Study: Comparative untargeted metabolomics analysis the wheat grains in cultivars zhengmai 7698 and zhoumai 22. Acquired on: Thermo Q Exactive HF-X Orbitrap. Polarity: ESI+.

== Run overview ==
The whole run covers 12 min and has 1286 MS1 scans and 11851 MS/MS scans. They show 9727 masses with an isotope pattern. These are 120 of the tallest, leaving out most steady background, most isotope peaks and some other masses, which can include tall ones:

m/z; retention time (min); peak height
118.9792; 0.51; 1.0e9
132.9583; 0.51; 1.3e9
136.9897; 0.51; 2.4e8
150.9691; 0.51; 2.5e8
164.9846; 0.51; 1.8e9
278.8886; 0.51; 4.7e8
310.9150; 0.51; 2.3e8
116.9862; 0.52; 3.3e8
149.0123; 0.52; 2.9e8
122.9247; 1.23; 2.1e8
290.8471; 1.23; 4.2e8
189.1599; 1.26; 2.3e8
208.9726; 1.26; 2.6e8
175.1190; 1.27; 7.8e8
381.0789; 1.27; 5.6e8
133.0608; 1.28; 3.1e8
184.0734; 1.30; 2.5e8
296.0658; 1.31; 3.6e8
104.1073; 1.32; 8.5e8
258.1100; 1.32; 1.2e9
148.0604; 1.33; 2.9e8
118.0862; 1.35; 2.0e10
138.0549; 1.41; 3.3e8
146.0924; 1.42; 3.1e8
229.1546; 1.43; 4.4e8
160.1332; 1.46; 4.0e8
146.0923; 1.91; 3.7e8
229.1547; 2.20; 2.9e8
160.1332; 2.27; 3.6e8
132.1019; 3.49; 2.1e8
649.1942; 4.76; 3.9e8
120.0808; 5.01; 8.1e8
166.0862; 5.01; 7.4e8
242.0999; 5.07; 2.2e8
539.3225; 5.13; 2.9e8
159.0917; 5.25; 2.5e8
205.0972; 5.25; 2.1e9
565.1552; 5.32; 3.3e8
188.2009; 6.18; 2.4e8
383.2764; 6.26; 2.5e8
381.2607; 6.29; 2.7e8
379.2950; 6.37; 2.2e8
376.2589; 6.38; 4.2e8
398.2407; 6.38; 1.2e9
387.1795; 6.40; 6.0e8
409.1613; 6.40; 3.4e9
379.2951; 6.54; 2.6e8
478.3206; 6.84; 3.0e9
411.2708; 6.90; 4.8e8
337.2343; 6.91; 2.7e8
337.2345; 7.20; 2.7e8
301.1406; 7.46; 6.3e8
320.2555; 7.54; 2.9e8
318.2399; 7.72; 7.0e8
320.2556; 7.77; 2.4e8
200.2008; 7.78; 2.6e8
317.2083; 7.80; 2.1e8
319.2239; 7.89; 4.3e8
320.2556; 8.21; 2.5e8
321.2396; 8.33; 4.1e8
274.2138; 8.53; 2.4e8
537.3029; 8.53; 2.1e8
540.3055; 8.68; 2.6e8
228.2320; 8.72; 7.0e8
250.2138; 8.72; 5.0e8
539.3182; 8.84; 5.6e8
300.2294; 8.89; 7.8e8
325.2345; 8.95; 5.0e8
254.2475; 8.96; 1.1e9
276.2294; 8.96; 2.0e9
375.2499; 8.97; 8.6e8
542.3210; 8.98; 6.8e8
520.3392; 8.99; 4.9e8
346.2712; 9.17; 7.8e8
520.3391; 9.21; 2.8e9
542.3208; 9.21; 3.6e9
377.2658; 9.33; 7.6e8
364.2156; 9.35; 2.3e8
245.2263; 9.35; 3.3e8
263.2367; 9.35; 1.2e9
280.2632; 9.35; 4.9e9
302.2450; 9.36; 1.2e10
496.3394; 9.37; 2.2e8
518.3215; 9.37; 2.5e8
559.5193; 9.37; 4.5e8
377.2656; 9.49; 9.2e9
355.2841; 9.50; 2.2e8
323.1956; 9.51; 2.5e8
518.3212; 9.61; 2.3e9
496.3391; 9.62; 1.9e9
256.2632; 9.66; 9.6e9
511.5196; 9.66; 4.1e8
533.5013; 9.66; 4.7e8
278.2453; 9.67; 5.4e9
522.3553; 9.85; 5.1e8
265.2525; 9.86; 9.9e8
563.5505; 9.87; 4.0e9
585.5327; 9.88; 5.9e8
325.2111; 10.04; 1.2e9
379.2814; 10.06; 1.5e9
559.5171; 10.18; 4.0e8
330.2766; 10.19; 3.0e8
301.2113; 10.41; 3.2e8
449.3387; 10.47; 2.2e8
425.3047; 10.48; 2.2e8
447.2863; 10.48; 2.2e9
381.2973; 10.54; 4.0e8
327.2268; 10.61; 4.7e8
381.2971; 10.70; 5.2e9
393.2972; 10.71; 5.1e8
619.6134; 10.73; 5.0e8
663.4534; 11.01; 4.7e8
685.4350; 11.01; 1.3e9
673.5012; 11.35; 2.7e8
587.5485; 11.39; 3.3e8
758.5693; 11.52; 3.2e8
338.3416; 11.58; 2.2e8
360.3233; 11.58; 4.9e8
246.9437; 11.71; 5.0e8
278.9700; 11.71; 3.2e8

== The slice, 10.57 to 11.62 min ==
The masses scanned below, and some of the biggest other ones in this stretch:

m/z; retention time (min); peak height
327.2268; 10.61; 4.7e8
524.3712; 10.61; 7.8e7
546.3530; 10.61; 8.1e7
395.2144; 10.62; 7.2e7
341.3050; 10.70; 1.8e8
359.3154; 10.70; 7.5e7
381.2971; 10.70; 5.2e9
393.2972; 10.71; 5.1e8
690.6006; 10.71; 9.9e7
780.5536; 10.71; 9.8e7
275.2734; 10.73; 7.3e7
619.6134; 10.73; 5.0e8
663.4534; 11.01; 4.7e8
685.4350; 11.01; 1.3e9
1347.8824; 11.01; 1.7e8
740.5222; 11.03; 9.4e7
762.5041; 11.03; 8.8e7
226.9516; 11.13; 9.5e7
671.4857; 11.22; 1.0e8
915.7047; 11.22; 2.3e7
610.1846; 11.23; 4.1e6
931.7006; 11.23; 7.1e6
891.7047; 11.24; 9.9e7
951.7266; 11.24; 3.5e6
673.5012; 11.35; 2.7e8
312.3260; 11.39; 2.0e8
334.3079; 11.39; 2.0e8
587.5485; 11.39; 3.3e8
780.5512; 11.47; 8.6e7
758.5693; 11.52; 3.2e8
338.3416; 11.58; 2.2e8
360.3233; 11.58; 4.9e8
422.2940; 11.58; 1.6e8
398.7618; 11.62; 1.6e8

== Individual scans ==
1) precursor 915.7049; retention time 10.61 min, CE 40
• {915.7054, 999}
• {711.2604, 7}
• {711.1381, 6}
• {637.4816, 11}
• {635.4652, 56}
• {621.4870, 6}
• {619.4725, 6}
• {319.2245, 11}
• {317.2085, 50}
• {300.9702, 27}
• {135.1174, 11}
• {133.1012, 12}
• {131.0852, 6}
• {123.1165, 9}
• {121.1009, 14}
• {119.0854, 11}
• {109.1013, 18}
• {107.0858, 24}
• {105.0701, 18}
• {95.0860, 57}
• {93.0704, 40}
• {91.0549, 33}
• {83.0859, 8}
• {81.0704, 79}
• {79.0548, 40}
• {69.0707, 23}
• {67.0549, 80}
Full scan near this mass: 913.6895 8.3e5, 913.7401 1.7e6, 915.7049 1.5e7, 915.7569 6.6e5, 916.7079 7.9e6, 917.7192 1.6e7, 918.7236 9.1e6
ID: C57H96NaO7+; most likely C57H96O7 as [M+Na]+. No structure assigned. Estimated probability 0.81.
Assigned peaks: 915.7054: C57H96NaO7+ (precursor); 637.4816: C39H66NaO5+; 635.4652: C39H64NaO5+; 319.2245: C18H32NaO3+; 317.2085: C18H30NaO3+; 135.1174: C10H15+; 133.1012: C10H13+; 131.0852: C10H11+; 123.1165: C9H15+; 121.1009: C9H13+; 119.0854: C9H11+; 109.1013: C8H13+; 107.0858: C8H11+; 105.0701: C8H9+; 95.0860: C7H11+; 93.0704: C7H9+; 91.0549: C7H7+; 83.0859: C6H11+; 81.0704: C6H9+; 79.0548: C6H7+; 69.0707: C5H9+; 67.0549: C5H7+

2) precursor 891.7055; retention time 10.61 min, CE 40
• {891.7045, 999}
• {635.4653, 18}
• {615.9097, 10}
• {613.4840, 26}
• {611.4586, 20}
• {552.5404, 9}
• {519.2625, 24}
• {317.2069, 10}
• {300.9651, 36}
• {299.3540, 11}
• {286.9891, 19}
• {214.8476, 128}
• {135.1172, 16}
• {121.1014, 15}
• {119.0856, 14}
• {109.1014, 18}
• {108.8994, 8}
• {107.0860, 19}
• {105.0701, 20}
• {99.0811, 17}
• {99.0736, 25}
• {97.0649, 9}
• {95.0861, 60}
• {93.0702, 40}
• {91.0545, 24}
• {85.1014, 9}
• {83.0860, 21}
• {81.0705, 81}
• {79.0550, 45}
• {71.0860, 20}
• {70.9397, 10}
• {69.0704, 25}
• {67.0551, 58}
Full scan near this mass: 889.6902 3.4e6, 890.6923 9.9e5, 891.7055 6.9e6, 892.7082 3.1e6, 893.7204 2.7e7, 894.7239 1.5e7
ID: Best ion formula, uncertain: C55H96NaO7+. This scan alone may not settle the call. Estimated probability 0.76.
Assigned peaks: 891.7045: C55H96NaO7+ (precursor); 635.4653: C39H64NaO5+; 135.1172: C10H15+; 121.1014: C9H13+; 119.0856: C9H11+; 109.1014: C8H13+; 107.0860: C8H11+; 105.0701: C8H9+; 99.0811: C6H11O+; 97.0649: C6H9O+; 95.0861: C7H11+; 93.0702: C7H9+; 91.0545: C7H7+; 85.1014: C6H13+; 83.0860: C6H11+; 81.0705: C6H9+; 79.0550: C6H7+; 71.0860: C5H11+; 69.0704: C5H9+; 67.0551: C5H7+

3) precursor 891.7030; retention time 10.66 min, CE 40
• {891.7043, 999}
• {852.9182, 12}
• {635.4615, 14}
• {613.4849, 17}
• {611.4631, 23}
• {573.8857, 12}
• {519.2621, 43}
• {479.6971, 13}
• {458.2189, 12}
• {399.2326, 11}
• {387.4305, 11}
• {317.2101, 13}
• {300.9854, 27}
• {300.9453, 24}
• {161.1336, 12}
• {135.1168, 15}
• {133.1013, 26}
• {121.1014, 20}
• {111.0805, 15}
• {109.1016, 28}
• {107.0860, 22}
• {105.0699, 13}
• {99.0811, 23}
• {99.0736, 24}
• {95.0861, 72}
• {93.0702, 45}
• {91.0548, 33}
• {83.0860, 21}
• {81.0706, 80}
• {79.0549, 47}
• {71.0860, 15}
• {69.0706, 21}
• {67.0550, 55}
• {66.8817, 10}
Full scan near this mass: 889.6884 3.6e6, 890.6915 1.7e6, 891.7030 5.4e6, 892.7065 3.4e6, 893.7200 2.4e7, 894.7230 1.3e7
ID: C55H96NaO7+; most likely C55H96O7 as [M+Na]+. No structure assigned. Estimated probability 0.75.
Assigned peaks: 891.7043: C55H96NaO7+ (precursor); 613.4849: C39H65O5+; 399.2326: C28H31O2+; 317.2101: C18H30NaO3+; 161.1336: C12H17+; 135.1168: C10H15+; 133.1013: C10H13+; 121.1014: C9H13+; 111.0805: C7H11O+; 109.1016: C8H13+; 107.0860: C8H11+; 105.0699: C8H9+; 99.0811: C6H11O+; 95.0861: C7H11+; 93.0702: C7H9+; 91.0548: C7H7+; 83.0860: C6H11+; 81.0706: C6H9+; 79.0549: C6H7+; 71.0860: C5H11+; 69.0706: C5H9+; 67.0550: C5H7+

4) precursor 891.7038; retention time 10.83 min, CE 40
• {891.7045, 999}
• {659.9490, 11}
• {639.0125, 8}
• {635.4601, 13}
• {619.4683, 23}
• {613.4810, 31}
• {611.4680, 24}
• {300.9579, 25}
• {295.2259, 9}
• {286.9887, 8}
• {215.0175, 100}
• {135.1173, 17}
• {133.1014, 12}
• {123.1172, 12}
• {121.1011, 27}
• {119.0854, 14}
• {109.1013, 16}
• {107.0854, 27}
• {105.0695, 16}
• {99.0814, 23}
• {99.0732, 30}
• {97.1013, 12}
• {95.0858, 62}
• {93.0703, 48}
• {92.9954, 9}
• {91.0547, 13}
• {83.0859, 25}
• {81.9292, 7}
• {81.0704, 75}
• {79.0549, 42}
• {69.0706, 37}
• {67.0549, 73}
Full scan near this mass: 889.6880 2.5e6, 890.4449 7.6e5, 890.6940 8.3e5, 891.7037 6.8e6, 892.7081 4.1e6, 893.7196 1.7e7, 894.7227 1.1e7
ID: C55H96NaO7+; most likely C55H96O7 as [M+Na]+. No structure assigned. Estimated probability 0.76.
Assigned peaks: 891.7045: C55H96NaO7+ (precursor); 613.4810: C37H66NaO5+; 295.2259: C16H32NaO3+; 215.0175: C6H8NaO7+; 135.1173: C10H15+; 133.1014: C10H13+; 123.1172: C9H15+; 121.1011: C9H13+; 119.0854: C9H11+; 109.1013: C8H13+; 107.0854: C8H11+; 105.0695: C8H9+; 99.0814: C6H11O+; 97.1013: C7H13+; 95.0858: C7H11+; 93.0703: C7H9+; 92.9954: C3H2NaO2+; 91.0547: C7H7+; 83.0859: C6H11+; 81.0704: C6H9+; 79.0549: C6H7+; 69.0706: C5H9+; 67.0549: C5H7+

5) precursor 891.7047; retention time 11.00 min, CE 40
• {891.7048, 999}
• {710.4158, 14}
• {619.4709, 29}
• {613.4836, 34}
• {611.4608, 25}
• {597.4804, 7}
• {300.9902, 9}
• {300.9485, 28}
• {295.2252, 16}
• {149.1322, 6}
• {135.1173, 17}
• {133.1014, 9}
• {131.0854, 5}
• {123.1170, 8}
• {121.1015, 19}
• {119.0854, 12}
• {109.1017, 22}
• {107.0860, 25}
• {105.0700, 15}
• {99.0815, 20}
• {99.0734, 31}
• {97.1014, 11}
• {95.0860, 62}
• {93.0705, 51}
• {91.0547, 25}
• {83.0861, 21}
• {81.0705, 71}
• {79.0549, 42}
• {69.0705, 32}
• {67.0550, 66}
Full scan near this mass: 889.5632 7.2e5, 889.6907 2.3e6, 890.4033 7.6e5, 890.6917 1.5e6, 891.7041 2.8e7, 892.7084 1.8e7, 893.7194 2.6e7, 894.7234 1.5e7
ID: C55H96NaO7+; most likely C55H96O7 as [M+Na]+. No structure assigned. Estimated probability 0.78. Class: Glycerolipids.
Assigned peaks: 891.7048: C55H96NaO7+ (precursor); 619.4709: C39H64NaO4+; 295.2252: C16H32NaO3+; 149.1322: C11H17+; 135.1173: C10H15+; 133.1014: C10H13+; 131.0854: C10H11+; 123.1170: C9H15+; 121.1015: C9H13+; 119.0854: C9H11+; 109.1017: C8H13+; 107.0860: C8H11+; 105.0700: C8H9+; 99.0815: C6H11O+; 97.1014: C7H13+; 95.0860: C7H11+; 93.0705: C7H9+; 91.0547: C7H7+; 83.0861: C6H11+; 81.0705: C6H9+; 79.0549: C6H7+; 69.0705: C5H9+; 67.0550: C5H7+

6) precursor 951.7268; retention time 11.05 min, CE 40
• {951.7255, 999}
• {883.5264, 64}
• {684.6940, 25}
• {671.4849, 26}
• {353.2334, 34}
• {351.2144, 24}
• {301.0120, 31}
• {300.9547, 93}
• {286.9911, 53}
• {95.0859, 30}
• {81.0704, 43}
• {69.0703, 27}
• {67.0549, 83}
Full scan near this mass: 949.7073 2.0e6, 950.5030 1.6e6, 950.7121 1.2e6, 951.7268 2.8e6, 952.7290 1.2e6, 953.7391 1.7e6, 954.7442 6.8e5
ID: Best ion formula, uncertain: C57H100NaO9+. This scan alone may not settle the call. Estimated probability 0.85.
Assigned peaks: 951.7255: C57H100NaO9+ (precursor); 671.4849: C39H68NaO7+; 353.2334: C20H33O5+; 351.2144: C18H32NaO5+; 95.0859: C7H11+; 81.0704: C6H9+; 69.0703: C5H9+; 67.0549: C5H7+

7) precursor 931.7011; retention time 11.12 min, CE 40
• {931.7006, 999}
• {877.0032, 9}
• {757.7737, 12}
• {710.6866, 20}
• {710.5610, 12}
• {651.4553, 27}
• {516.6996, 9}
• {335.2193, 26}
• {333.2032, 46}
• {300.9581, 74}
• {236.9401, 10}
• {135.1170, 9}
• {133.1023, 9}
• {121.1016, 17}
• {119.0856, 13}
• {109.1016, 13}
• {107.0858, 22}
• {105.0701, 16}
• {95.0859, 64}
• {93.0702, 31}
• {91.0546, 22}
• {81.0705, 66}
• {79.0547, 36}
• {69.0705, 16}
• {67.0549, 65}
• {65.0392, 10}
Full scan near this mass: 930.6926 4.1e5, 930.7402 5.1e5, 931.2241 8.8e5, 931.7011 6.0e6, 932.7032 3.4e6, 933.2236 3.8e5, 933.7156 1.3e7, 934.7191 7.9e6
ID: Best ion formula, uncertain: C57H96NaO8+. Estimated probability 0.58.
Assigned peaks: 931.7006: C57H96NaO8+ (precursor); 710.5610: C47H75NaO3+•; 335.2193: C18H32NaO4+; 333.2032: C18H30NaO4+; 135.1170: C10H15+; 133.1023: C10H13+; 121.1016: C9H13+; 119.0856: C9H11+; 109.1016: C8H13+; 107.0858: C8H11+; 105.0701: C8H9+; 95.0859: C7H11+; 93.0702: C7H9+; 91.0546: C7H7+; 81.0705: C6H9+; 79.0547: C6H7+; 69.0705: C5H9+; 67.0549: C5H7+; 65.0392: C5H5+

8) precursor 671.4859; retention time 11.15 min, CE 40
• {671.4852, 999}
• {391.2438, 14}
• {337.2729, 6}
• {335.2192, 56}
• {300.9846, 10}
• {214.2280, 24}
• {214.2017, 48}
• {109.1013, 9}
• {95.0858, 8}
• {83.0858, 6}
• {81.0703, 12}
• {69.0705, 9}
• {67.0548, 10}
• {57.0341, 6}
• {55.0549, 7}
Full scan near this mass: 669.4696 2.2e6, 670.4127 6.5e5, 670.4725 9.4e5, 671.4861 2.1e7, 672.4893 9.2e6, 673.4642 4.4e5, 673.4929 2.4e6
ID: Best ion formula, uncertain: C39H68NaO7+.
Assigned peaks: 671.4852: C39H68NaO7+ (precursor); 337.2729: C19H38NaO3+; 335.2192: C18H32NaO4+; 109.1013: C8H13+; 95.0858: C7H11+; 83.0858: C6H11+; 81.0703: C6H9+; 69.0705: C5H9+; 67.0548: C5H7+; 57.0341: C3H5O+; 55.0549: C4H7+

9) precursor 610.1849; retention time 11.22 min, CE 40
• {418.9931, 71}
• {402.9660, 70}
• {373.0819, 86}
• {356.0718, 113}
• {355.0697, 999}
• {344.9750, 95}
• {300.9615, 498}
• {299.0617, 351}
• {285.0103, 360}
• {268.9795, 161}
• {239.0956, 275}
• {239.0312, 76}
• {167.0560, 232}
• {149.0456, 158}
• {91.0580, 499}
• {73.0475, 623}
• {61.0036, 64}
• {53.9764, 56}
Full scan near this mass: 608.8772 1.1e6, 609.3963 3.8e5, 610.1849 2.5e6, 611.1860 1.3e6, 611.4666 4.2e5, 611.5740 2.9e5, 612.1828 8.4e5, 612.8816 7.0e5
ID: Likely siloxane background ion. Estimated probability 0.95.

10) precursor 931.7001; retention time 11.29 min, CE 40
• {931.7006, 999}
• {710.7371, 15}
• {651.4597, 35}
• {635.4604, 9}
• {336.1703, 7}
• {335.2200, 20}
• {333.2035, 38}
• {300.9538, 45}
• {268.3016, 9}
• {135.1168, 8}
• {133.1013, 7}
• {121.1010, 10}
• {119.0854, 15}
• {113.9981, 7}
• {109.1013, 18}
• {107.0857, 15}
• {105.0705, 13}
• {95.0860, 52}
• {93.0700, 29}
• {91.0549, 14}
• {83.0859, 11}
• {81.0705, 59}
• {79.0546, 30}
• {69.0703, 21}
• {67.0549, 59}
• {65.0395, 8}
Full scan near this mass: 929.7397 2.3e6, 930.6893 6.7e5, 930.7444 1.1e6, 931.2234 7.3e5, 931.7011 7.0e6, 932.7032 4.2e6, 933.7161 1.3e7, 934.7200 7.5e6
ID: Best ion formula, uncertain: C57H96NaO8+.
Assigned peaks: 931.7006: C57H96NaO8+ (precursor); 651.4597: C39H64NaO6+; 336.1703: C20H25NaO3+•; 335.2200: C18H32NaO4+; 333.2035: C18H30NaO4+; 135.1168: C10H15+; 133.1013: C10H13+; 121.1010: C9H13+; 119.0854: C9H11+; 109.1013: C8H13+; 107.0857: C8H11+; 105.0705: C8H9+; 95.0860: C7H11+; 93.0700: C7H9+; 91.0549: C7H7+; 83.0859: C6H11+; 81.0705: C6H9+; 79.0546: C6H7+; 69.0703: C5H9+; 67.0549: C5H7+; 65.0395: C5H5+

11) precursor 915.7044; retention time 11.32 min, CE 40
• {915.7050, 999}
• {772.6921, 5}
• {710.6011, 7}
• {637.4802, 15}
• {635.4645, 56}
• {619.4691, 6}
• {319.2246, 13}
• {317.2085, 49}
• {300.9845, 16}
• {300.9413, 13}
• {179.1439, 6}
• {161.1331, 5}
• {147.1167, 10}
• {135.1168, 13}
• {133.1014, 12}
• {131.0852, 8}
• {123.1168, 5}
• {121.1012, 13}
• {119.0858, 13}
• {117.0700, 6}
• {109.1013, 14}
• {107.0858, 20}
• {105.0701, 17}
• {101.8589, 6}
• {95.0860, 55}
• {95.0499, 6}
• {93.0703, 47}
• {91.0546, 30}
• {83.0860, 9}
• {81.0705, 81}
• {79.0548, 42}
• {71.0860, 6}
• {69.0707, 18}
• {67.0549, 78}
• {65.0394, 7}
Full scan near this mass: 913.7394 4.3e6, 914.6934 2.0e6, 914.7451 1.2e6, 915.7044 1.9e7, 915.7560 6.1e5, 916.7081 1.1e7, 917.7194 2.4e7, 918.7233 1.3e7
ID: C57H96NaO7+; most likely C57H96O7 as [M+Na]+. No structure assigned. Estimated probability 0.81.
Assigned peaks: 915.7050: C57H96NaO7+ (precursor); 637.4802: C39H66NaO5+; 635.4645: C39H64NaO5+; 619.4691: C39H64NaO4+; 319.2246: C18H32NaO3+; 317.2085: C18H30NaO3+; 179.1439: C12H19O+; 161.1331: C12H17+; 147.1167: C11H15+; 135.1168: C10H15+; 133.1014: C10H13+; 131.0852: C10H11+; 123.1168: C9H15+; 121.1012: C9H13+; 119.0858: C9H11+; 117.0700: C9H9+; 109.1013: C8H13+; 107.0858: C8H11+; 105.0701: C8H9+; 95.0860: C7H11+; 95.0499: C6H7O+; 93.0703: C7H9+; 91.0546: C7H7+; 83.0860: C6H11+; 81.0705: C6H9+; 79.0548: C6H7+; 71.0860: C5H11+; 69.0707: C5H9+; 67.0549: C5H7+; 65.0394: C5H5+

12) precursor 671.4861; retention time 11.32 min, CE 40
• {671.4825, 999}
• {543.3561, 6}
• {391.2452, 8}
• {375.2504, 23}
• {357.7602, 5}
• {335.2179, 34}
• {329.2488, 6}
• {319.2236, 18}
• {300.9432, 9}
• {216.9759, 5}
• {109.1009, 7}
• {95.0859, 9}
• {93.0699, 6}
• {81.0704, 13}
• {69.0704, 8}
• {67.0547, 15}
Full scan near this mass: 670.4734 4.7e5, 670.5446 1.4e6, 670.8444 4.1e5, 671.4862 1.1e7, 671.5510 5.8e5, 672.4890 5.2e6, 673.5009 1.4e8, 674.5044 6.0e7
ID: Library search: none. Candidate ion formulas, none certain: C36H67N2O9+ 0.13. Low-mass fragments fit 109.1009 C8H13+, 95.0859 C7H11+, 93.0699 C7H9+, 81.0704 C6H9+, 69.0704 C5H9+, 67.0547 C5H7+.

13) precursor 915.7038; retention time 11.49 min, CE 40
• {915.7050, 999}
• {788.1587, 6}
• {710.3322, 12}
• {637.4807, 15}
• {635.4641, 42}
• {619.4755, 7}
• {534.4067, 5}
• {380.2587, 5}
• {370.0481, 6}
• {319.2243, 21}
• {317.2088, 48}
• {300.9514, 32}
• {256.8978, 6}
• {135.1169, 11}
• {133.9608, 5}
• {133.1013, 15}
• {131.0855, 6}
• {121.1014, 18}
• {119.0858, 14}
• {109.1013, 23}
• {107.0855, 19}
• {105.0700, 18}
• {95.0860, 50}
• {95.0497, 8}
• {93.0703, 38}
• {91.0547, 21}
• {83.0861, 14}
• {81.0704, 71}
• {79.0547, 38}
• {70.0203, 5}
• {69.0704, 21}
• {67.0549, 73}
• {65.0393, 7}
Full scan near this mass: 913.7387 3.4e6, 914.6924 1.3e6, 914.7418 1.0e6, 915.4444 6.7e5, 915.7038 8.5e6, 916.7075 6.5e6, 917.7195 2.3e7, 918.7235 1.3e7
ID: C57H96NaO7+; most likely C57H96O7 as [M+Na]+. No structure assigned. Estimated probability 0.80.
Assigned peaks: 915.7050: C57H96NaO7+ (precursor); 637.4807: C39H66NaO5+; 635.4641: C39H64NaO5+; 619.4755: C41H63O4+; 319.2243: C18H32NaO3+; 317.2088: C18H30NaO3+; 135.1169: C10H15+; 133.1013: C10H13+; 131.0855: C10H11+; 121.1014: C9H13+; 119.0858: C9H11+; 109.1013: C8H13+; 107.0855: C8H11+; 105.0700: C8H9+; 95.0860: C7H11+; 95.0497: C6H7O+; 93.0703: C7H9+; 91.0547: C7H7+; 83.0861: C6H11+; 81.0704: C6H9+; 79.0547: C6H7+; 69.0704: C5H9+; 67.0549: C5H7+; 65.0393: C5H5+

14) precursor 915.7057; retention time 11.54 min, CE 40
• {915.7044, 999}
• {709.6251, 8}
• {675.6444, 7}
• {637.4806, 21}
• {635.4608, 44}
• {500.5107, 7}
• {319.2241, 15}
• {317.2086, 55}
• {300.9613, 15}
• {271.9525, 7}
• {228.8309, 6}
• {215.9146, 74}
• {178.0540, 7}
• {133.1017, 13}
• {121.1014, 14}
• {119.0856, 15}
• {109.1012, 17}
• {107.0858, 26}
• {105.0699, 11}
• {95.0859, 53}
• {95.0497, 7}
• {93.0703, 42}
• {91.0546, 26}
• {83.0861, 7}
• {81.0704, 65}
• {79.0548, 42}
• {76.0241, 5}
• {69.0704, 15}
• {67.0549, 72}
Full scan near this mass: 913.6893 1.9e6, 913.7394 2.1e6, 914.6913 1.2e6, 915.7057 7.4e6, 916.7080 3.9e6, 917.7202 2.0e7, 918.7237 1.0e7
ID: Best ion formula, uncertain: C57H96NaO7+. Estimated probability 0.81.
Assigned peaks: 915.7044: C57H96NaO7+ (precursor); 709.6251: C49H82NaO+; 637.4806: C39H66NaO5+; 319.2241: C18H32NaO3+; 317.2086: C18H30NaO3+; 133.1017: C10H13+; 121.1014: C9H13+; 119.0856: C9H11+; 109.1012: C8H13+; 107.0858: C8H11+; 105.0699: C8H9+; 95.0859: C7H11+; 95.0497: C6H7O+; 93.0703: C7H9+; 91.0546: C7H7+; 83.0861: C6H11+; 81.0704: C6H9+; 79.0548: C6H7+; 69.0704: C5H9+; 67.0549: C5H7+

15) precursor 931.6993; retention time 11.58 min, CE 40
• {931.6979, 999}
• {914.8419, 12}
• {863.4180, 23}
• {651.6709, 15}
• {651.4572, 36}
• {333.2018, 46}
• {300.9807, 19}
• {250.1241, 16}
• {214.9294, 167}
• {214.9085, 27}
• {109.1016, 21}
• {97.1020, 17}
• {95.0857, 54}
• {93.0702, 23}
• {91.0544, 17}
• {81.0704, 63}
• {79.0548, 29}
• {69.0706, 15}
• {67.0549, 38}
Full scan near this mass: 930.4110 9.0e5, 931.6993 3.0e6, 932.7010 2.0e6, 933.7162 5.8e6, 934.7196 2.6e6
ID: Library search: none. Formula: undetermined. Low-mass fragments fit 109.1016 C8H13+, 97.1020 C7H13+, 95.0857 C7H11+, 93.0702 C7H9+, 91.0544 C7H7+, 81.0704 C6H9+, 79.0548 C6H7+, 69.0706 C5H9+, 67.0549 C5H7+.

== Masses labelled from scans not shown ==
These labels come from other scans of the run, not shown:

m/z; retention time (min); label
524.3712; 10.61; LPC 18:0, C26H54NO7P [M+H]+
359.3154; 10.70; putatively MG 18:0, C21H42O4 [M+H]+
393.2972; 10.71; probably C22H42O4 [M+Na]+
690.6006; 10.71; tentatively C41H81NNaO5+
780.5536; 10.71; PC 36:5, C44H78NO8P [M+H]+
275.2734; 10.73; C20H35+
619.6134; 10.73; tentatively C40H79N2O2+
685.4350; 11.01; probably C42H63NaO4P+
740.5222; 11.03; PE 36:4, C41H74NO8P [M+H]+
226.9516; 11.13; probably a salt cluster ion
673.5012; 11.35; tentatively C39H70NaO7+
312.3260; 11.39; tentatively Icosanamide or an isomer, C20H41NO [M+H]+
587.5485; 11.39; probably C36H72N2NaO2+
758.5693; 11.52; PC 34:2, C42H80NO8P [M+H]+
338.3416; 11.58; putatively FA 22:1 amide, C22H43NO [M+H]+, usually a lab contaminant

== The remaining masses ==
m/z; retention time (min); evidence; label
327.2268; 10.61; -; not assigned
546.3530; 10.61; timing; probably [M+Na]+ of the molecule that gives 524.3712 (LPC 18:0)
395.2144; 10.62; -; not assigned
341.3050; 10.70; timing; probably [M+H-H2O]+ of the molecule that gives 359.3154 (putatively MG 18:0)
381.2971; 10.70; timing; probably [M+Na]+ of the molecule that gives 359.3154 (putatively MG 18:0)
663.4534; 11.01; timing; probably [M+H]+ of the molecule that gives 685.4350 (C42H63O4P)
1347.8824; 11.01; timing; probably [2M+Na]+ of the molecule that gives 685.4350 (C42H63O4P)
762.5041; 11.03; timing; probably [M+Na]+ of the molecule that gives 740.5222 (PE 36:4)
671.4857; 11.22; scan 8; tentatively C39H68NaO7+
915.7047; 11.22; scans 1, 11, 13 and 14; probably C57H96O7 [M+Na]+
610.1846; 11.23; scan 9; probably a siloxane background ion
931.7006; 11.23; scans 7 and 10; tentatively C57H96NaO8+
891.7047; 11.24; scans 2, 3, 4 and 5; probably C55H96O7 [M+Na]+
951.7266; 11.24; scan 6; tentatively C57H100NaO9+
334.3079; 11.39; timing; probably [M+Na]+ of the molecule that gives 312.3260 (tentatively Icosanamide or an isomer)
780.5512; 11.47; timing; probably [M+Na]+ of the molecule that gives 758.5693 (PC 34:2)
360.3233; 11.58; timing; probably [M+Na]+ of the molecule that gives 338.3416 (putatively FA 22:1 amide), usually a lab contaminant
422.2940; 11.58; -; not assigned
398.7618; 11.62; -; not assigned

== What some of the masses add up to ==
- At 10.61 min, 2 masses probably come from one molecule, LPC 18:0 (C26H54NO7P): 524.3712 [M+H]+ and 546.3530 [M+Na]+.
- At 10.70 min, 3 masses probably come from one molecule, putatively MG 18:0 (C21H42O4): 359.3154 [M+H]+, 381.2971 [M+Na]+ and 341.3050 [M+H-H2O]+.
- At 11.01 min, 3 masses probably come from one molecule, C42H63O4P: 685.4350 [M+Na]+, 663.4534 [M+H]+ and 1347.8824 [2M+Na]+.
- At 11.03 min, 2 masses probably come from one molecule, PE 36:4 (C41H74NO8P): 740.5222 [M+H]+ and 762.5041 [M+Na]+.
- At 11.39 min, 2 masses probably come from one molecule, tentatively Icosanamide or an isomer (C20H41NO): 312.3260 [M+H]+ and 334.3079 [M+Na]+.
- At 11.52 min, 2 masses probably come from one molecule, PC 34:2 (C42H80NO8P): 758.5693 [M+H]+ and 780.5512 [M+Na]+.
- At 11.58 min, 2 masses probably come from one molecule, putatively FA 22:1 amide (C22H43NO), usually a lab contaminant: 338.3416 [M+H]+ and 360.3233 [M+Na]+.